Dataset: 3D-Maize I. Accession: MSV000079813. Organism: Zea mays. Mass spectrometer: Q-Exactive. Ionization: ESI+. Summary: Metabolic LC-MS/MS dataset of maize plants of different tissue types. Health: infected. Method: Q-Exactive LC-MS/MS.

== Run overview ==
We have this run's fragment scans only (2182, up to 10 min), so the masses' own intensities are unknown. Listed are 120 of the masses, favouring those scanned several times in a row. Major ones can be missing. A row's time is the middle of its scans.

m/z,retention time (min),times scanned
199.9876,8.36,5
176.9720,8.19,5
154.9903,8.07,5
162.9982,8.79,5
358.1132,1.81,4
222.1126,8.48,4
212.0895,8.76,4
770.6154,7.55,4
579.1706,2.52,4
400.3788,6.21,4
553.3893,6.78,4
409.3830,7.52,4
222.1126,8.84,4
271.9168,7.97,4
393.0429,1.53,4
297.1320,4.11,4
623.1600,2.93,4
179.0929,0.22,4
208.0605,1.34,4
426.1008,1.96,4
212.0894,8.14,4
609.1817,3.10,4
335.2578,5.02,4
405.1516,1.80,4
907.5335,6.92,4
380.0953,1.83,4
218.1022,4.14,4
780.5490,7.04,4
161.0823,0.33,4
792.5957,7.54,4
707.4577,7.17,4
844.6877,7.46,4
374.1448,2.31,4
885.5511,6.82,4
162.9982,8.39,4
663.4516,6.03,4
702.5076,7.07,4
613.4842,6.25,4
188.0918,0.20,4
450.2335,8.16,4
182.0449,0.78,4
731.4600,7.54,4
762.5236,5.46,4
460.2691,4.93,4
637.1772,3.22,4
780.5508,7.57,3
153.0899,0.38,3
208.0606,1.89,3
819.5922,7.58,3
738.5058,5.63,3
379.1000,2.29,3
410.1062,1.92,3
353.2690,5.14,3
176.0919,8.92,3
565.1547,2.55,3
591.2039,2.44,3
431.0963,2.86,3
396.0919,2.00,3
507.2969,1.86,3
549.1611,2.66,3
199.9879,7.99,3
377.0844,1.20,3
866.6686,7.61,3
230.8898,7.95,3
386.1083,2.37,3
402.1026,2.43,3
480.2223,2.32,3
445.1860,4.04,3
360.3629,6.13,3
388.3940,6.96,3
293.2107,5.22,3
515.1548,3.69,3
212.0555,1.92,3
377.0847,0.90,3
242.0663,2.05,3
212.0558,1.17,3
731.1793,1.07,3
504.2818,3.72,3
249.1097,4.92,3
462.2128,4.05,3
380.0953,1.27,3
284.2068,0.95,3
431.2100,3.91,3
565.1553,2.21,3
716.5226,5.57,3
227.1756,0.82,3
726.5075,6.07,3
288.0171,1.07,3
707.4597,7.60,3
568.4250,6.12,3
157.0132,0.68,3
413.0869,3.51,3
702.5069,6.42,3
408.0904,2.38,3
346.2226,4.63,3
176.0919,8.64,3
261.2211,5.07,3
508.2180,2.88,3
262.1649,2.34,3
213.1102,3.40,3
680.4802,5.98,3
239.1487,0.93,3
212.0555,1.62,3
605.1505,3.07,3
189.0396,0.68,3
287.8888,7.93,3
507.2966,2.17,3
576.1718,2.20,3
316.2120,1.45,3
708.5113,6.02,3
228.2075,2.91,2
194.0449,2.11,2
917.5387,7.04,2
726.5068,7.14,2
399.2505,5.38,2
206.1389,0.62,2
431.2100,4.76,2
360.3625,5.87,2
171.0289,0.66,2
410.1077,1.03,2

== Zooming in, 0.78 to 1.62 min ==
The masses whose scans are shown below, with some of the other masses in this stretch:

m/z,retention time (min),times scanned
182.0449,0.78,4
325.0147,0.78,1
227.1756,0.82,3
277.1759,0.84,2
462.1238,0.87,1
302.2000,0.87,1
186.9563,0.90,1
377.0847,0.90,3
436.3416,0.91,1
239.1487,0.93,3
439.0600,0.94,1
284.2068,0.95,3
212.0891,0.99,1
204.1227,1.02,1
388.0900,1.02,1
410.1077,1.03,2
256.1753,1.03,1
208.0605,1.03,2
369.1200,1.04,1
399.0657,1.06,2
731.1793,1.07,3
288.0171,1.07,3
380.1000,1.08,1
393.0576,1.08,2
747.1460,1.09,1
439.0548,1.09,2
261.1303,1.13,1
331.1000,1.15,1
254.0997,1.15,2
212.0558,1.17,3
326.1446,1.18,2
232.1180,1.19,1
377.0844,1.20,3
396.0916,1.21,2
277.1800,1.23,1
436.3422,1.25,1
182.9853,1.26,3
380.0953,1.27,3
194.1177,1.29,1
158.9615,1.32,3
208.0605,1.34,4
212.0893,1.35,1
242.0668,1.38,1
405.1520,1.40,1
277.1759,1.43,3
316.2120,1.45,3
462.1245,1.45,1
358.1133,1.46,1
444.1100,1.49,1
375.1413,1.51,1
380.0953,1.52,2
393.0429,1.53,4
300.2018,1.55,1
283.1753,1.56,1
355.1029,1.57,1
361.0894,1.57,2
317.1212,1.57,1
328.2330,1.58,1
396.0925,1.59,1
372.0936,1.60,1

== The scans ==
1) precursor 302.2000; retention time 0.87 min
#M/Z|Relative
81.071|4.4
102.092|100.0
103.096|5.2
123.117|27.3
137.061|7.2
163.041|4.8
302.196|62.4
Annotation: Fragments with one fitting formula: 123.117 C9H15+, 102.092 C5H12NO+. No formula scored well. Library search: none.

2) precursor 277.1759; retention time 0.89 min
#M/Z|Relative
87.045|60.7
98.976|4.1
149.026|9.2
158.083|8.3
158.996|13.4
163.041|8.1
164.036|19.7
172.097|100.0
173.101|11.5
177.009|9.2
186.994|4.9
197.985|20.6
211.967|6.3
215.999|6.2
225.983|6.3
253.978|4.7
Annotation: Ion formula probably C12H25N2O5+. This scan alone may not settle the call.

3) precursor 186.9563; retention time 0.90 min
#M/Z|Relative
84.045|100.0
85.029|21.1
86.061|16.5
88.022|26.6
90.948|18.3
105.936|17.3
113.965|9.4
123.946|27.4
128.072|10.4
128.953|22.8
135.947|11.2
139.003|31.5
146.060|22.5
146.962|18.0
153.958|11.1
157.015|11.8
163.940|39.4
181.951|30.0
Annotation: Reads as inorganic or metal-containing ion.

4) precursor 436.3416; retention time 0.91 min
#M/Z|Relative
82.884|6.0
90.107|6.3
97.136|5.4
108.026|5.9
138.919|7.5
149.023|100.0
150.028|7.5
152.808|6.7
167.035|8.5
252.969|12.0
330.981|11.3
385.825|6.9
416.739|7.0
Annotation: Ion formula probably C26H46NO4+. This scan alone may not settle the call.
Possible structures for C26H42O4 [M+NH4]+ (probability):
  Dinonyl phthalate, CCCCCCCCCOC(=O)c1ccccc1C(=O)OCCCCCCCCC 13%
  2-octadecoxycarbonylbenzoic acid, CCCCCCCCCCCCCCCCCCOC(=O)c1ccccc1C(=O)O 4%
  Octyl decyl phthalate, CCCCCCCCCCOC(=O)c1ccccc1C(=O)OCCCCCCCC 3%
  not listed 80%

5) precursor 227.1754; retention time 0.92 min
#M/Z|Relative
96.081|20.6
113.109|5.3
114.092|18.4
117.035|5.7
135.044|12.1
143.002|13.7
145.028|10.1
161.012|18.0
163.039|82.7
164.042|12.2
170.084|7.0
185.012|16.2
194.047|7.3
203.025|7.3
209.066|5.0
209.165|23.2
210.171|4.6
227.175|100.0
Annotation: Precursor loses H2O to 209.165. Ion formula probably C12H23N2O2+. Much of the strong signal is not assigned to this ion.

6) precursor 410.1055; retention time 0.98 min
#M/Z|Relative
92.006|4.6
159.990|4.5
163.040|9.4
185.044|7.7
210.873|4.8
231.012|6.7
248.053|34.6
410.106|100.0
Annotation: Precursor loses C6H10O5 to 248.053. C16H21NNaO10+; most likely C16H21NO10 as [M+Na]+. No structure assigned. This scan alone may not settle the call.
Possible structures for C16H21NO10 [M+Na]+ (probability):
  COc1ccc2c(c1OC)OC(OC1OC(CO)C(O)C(O)C1O)C(=O)N2 38%
  CON1C(=O)C(OC2OC(CO)C(O)C(O)C2O)Oc2cc(CO)ccc21 3%
  not listed 59%

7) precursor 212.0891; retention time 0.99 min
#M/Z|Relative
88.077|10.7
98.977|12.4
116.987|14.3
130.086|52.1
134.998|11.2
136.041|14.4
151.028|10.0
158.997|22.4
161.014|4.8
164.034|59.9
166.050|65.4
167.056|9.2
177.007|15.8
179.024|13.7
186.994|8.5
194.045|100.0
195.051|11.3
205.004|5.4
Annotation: Ion formula probably C8H15NNaO4+. Much of the strong signal is not assigned to this ion.

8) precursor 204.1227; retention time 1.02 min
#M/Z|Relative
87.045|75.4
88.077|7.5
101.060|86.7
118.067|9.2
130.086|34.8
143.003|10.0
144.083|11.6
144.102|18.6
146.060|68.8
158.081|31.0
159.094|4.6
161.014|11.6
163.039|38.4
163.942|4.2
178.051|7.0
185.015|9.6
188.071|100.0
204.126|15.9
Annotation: Precursor loses C2H6O to 158.081, C2H4O2 to 144.102. Ion formula probably C9H18NO4+.

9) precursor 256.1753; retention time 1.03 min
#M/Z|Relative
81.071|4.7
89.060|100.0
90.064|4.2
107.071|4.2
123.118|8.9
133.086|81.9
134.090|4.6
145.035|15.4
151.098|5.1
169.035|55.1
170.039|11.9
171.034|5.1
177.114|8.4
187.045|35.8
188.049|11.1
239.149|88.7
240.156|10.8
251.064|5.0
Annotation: Ion formula C10H26NO6+; adduct and structure open. This ion alone may not settle the call.

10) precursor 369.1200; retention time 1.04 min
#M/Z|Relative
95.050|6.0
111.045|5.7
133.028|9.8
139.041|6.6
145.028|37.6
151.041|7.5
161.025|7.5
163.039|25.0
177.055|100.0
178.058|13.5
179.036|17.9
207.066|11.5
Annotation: C17H21O9+; most likely C17H20O9 as [M+H]+. No structure assigned.
Possible structures for C17H20O9 [M+H]+ (probability):
  4-Feruloylquinic acid, COc1cc(C=CC(=O)OC2C(O)CC(O)(C(=O)O)CC2O)ccc1O 9%
  3-O-Feruloylquinic acid, COc1cc(C=CC(=O)OC2CC(O)(C(=O)O)CC(O)C2O)ccc1O 8%
  COc1ccc(C=CC(=O)OC2C(O)CC(O)(C(=O)O)CC2O)cc1O 3%
  not listed 80%

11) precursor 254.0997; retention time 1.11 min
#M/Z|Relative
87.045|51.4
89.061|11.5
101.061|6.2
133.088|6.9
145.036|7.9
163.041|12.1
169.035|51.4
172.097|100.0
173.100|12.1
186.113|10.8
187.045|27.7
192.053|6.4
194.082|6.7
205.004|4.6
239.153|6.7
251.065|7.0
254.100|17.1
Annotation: C10H17NNaO5+; most likely C10H17NO5 as [M+Na]+. No structure assigned. This scan alone may not settle the call.
Possible structures for C10H17NO5 [M+Na]+ (probability):
  2-[acetyl(2-acetyloxyethyl)amino]ethyl acetate, CC(=O)OCCN(CCOC(C)=O)C(C)=O 29%
  not listed 71%

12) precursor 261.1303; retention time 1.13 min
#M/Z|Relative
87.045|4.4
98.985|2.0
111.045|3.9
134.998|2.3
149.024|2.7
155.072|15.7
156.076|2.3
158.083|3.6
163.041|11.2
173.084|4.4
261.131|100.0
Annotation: Ion formula C10H22NaO6+; adduct and structure open. This ion alone may not settle the call.

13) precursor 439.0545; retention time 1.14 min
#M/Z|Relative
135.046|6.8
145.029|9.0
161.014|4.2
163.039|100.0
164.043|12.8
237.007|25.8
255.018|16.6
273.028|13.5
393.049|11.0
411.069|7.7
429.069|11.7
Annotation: Likely calcium adduct ion: CaC17H19O11+.

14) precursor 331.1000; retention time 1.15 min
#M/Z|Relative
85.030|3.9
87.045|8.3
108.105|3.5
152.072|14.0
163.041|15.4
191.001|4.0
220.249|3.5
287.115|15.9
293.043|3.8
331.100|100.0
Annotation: Ion formula C12H20NaO9+; adduct and structure open. This scan alone may not settle the call.

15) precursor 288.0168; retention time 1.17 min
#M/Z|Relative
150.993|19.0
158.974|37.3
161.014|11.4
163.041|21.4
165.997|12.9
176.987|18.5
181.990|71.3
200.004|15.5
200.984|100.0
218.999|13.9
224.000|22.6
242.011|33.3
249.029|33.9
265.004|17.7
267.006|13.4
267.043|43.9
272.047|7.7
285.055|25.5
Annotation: Precursor loses CH2O2 to 242.011, CH2O2 + H2O to 224.000, C5H7NO3 to 158.974. No formula scored well. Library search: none.

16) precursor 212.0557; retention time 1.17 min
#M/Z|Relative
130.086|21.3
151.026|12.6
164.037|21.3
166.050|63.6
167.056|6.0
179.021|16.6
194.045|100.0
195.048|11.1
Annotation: Precursor loses H2O to 194.045, CH2O2 to 166.050. C9H10NO5+; most likely C9H9NO5 as [M+H]+. No structure assigned. This scan alone may not settle the call.
Possible structures for C9H9NO5 [M+H]+ (probability):
  DIMBOA, COc1ccc2c(c1)OC(O)C(=O)N2O 50%
  N-hydroxy-N-(2-hydroxy-4-methoxyphenyl)-2-oxoacetamide, COc1ccc(N(O)C(=O)C=O)c(O)c1 4%
  not listed 46%

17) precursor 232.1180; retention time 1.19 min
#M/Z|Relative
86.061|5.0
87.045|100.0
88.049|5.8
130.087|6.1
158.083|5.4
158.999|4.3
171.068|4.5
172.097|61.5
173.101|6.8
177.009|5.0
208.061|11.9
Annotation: Precursor loses C2H4O2 to 172.097. Ion formula probably C10H18NO5+. This ion alone may not settle the call.

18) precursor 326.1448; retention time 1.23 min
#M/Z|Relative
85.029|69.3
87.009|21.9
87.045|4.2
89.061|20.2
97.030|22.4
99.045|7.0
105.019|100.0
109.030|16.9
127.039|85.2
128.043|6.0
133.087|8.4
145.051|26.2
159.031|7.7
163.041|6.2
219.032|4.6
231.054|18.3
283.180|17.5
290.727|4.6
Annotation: C12H24NO9+; most likely C12H20O9 as [M+NH4]+. No structure assigned. This scan alone may not settle the call.
Possible structures for C12H20O9 [M+NH4]+ (probability):
  CC(C)OC1OC(COC(=O)CC(=O)O)C(O)C(O)C1O (in silico) 11%
  CCCOC1OC(COC(=O)CC(=O)O)C(O)C(O)C1O (in silico) 4%
  not listed 85%

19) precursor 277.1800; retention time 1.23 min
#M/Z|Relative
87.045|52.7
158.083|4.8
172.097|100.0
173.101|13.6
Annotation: Ion formula probably C17H25O3+. Possibly formed in the source. Much of the strong signal is not assigned to this ion.

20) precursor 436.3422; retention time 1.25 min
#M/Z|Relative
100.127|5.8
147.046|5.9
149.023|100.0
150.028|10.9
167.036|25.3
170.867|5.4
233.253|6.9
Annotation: C26H46NO4+; most likely C26H42O4 as [M+NH4]+. No structure assigned.
Possible structures for C26H42O4 [M+NH4]+ (probability):
  Dinonyl phthalate, CCCCCCCCCOC(=O)c1ccccc1C(=O)OCCCCCCCCC 10%
  dinonan-2-yl benzene-1,3-dicarboxylate, CCCCCCCC(C)OC(=O)c1cccc(C(=O)OC(C)CCCCCCC)c1 3%
  Di(2,6-dimethyl-4-heptyl) phthalate, CC(C)CC(CC(C)C)OC(=O)c1ccccc1C(=O)OC(CC(C)C)CC(C)C 3%
  not listed 84%

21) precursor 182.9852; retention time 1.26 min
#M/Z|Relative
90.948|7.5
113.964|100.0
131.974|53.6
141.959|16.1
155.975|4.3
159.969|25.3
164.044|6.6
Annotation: Reads as inorganic or metal-containing ion.

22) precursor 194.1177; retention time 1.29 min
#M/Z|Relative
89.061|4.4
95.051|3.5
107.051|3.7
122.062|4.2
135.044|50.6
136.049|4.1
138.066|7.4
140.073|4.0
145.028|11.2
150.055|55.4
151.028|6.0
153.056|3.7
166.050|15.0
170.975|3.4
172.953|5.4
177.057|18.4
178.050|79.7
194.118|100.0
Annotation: Precursor loses C3H9N to 135.044. Ion formula probably C11H16NO2+.

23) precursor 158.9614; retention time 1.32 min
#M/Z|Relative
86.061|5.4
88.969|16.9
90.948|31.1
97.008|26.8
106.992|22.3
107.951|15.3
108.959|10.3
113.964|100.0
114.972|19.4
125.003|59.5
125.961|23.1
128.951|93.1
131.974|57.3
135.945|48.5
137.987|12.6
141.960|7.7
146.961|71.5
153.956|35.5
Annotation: Reads as salt cluster ion.

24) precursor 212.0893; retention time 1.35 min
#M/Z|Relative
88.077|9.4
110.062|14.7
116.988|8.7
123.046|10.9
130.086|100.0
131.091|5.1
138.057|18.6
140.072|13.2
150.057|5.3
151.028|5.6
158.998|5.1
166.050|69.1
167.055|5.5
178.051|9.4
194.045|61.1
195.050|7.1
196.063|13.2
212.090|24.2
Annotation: C8H15NNaO4+; most likely C8H15NO4 as [M+Na]+. No structure assigned. Much of the strong signal is not assigned to this ion.

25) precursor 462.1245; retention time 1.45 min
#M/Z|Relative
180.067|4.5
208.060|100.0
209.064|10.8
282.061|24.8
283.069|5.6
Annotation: Precursor loses C6H12O6 to 282.061. Ion formula probably C18H24NO13+.

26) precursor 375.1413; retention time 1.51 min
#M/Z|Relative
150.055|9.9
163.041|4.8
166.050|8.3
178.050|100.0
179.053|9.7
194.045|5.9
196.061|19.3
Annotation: Likely HMBOA + O-Hex, COc1ccc2c(c1)OC(OC1OC(CO)C(O)C(O)C1O)C(=O)N2 or a close isomer (C15H19NO9, [M+NH4]+).

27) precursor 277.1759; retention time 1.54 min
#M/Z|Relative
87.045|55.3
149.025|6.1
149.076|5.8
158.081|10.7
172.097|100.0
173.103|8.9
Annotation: Ion formula probably C12H25N2O5+.

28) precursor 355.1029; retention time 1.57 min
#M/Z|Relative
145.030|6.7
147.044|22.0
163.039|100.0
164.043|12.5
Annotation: [M+H]+ of C16H18O9, probably Chlorogenic Acid, O=C(C=Cc1ccc(O)c(O)c1)OC1CC(O)(C(=O)O)CC(O)C1O. Likely class: Cinnamic acids and derivatives.
Possible structures for C16H18O9 [M+H]+ (probability):
  Chlorogenic Acid, O=C(C=Cc1ccc(O)c(O)c1)OC1CC(O)(C(=O)O)CC(O)C1O 84%
  Cryptochlorogenic acid, O=C(C=Cc1ccc(O)c(O)c1)OC1C(O)CC(O)(C(=O)O)CC1O 4%
  not listed 12%

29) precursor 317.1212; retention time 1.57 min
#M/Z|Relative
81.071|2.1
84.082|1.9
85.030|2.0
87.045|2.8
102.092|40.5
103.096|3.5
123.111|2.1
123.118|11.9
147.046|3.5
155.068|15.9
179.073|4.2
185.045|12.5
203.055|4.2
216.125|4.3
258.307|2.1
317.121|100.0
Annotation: Precursor loses C6H10O5 to 155.068. C12H22NaO8+; most likely C12H22O8 as [M+Na]+. No structure assigned.

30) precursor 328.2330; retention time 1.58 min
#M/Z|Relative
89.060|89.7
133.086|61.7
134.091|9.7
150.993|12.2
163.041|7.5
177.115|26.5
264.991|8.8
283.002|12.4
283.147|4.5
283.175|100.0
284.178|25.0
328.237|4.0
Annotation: Precursor loses C2H7N to 283.175. Ion formula probably C14H34NO7+. Likely class: Organooxygen compounds. This scan alone may not settle the call.

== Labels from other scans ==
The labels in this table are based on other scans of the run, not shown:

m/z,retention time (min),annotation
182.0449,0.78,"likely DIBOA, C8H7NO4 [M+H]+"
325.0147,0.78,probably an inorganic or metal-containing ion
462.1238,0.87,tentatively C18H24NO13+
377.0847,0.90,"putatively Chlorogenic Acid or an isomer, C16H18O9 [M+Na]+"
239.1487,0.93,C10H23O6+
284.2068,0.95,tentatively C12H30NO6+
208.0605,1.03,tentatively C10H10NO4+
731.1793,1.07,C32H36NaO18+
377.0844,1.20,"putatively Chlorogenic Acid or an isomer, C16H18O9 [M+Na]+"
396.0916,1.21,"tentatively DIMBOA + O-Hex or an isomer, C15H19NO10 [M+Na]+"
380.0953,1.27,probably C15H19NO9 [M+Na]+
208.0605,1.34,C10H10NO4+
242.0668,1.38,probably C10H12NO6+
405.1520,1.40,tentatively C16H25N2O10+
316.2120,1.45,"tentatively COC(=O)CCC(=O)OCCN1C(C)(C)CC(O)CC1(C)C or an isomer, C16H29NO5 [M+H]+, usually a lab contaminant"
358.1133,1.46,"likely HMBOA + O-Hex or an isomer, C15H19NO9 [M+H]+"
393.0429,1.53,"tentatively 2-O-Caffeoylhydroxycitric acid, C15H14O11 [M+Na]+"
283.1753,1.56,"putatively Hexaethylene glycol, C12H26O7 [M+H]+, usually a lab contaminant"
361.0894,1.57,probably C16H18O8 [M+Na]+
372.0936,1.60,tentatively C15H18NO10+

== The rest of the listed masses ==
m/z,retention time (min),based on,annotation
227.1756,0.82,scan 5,tentatively C12H23N2O2+ (the spectrum may be mixed)
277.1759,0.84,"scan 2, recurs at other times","tentatively C12H25N2O5+ (perhaps background, or a peak's tail)"
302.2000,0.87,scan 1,unassigned
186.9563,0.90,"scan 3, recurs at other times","probably an inorganic or metal-containing ion (perhaps background, or a peak's tail)"
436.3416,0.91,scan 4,tentatively C26H46NO4+
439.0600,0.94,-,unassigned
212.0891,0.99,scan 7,tentatively C8H15NNaO4+ (the spectrum may be mixed)
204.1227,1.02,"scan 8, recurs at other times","tentatively C9H18NO4+ (perhaps background, or a peak's tail)"
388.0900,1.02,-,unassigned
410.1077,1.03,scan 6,probably C16H21NO10 [M+Na]+
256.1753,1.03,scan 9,probably C10H26NO6+
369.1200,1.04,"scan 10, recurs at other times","probably C17H20O9 [M+H]+ (perhaps background, or a peak's tail)"
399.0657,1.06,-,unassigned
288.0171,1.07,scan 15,unassigned
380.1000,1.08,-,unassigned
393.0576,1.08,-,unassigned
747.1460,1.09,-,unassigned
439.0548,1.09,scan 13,probably a calcium adduct ion
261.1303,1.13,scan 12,probably C10H22NaO6+
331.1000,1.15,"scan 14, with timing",probably [M+Na]+ of the molecule that gives 326.1446 (C12H20O9)
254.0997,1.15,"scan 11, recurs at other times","probably C10H17NO5 [M+Na]+ (perhaps background, or a peak's tail)"
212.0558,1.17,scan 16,probably C9H9NO5 [M+H]+
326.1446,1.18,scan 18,probably C12H20O9 [M+NH4]+
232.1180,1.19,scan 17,tentatively C10H18NO5+
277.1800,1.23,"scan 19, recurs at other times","tentatively C17H25O3+ (the spectrum may be mixed) (perhaps background, or a peak's tail)"
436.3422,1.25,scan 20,probably C26H42O4 [M+NH4]+
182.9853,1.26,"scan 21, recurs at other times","probably an inorganic or metal-containing ion (perhaps background, or a peak's tail)"
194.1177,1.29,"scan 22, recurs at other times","tentatively C11H16NO2+ (perhaps background, or a peak's tail)"
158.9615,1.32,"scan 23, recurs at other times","probably a salt cluster ion (perhaps background, or a peak's tail)"
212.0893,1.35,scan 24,probably C8H15NO4 [M+Na]+ (the spectrum may be mixed)
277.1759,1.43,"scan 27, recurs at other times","tentatively C12H25N2O5+ (perhaps background, or a peak's tail)"
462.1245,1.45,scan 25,tentatively C18H24NO13+
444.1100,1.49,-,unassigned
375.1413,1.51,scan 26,"likely HMBOA + O-Hex or an isomer, C15H19NO9 [M+NH4]+"
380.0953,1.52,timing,probably [M+Na]+ of the molecule that gives 375.1413 (likely HMBOA + O-Hex or an isomer)
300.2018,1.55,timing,"probably [M+NH4]+ of the molecule that gives 283.1753 (putatively Hexaethylene glycol), usually a lab contaminant"
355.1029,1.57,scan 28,"likely Chlorogenic Acid, C16H18O9 [M+H]+"
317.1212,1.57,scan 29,probably C12H22O8 [M+Na]+
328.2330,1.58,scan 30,tentatively C14H34NO7+
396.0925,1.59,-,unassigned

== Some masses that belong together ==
- At 1.18 min, 2 masses probably come from one molecule, C12H20O9: 326.1446 [M+NH4]+ and 331.1000 [M+Na]+.
- At 1.51 min, 2 masses probably come from one molecule, likely HMBOA + O-Hex or an isomer (C15H19NO9): 375.1413 [M+NH4]+ and 380.0953 [M+Na]+.
- At 1.56 min, 2 masses probably come from one molecule, putatively Hexaethylene glycol (C12H26O7), usually a lab contaminant: 283.1753 [M+H]+ and 300.2018 [M+NH4]+.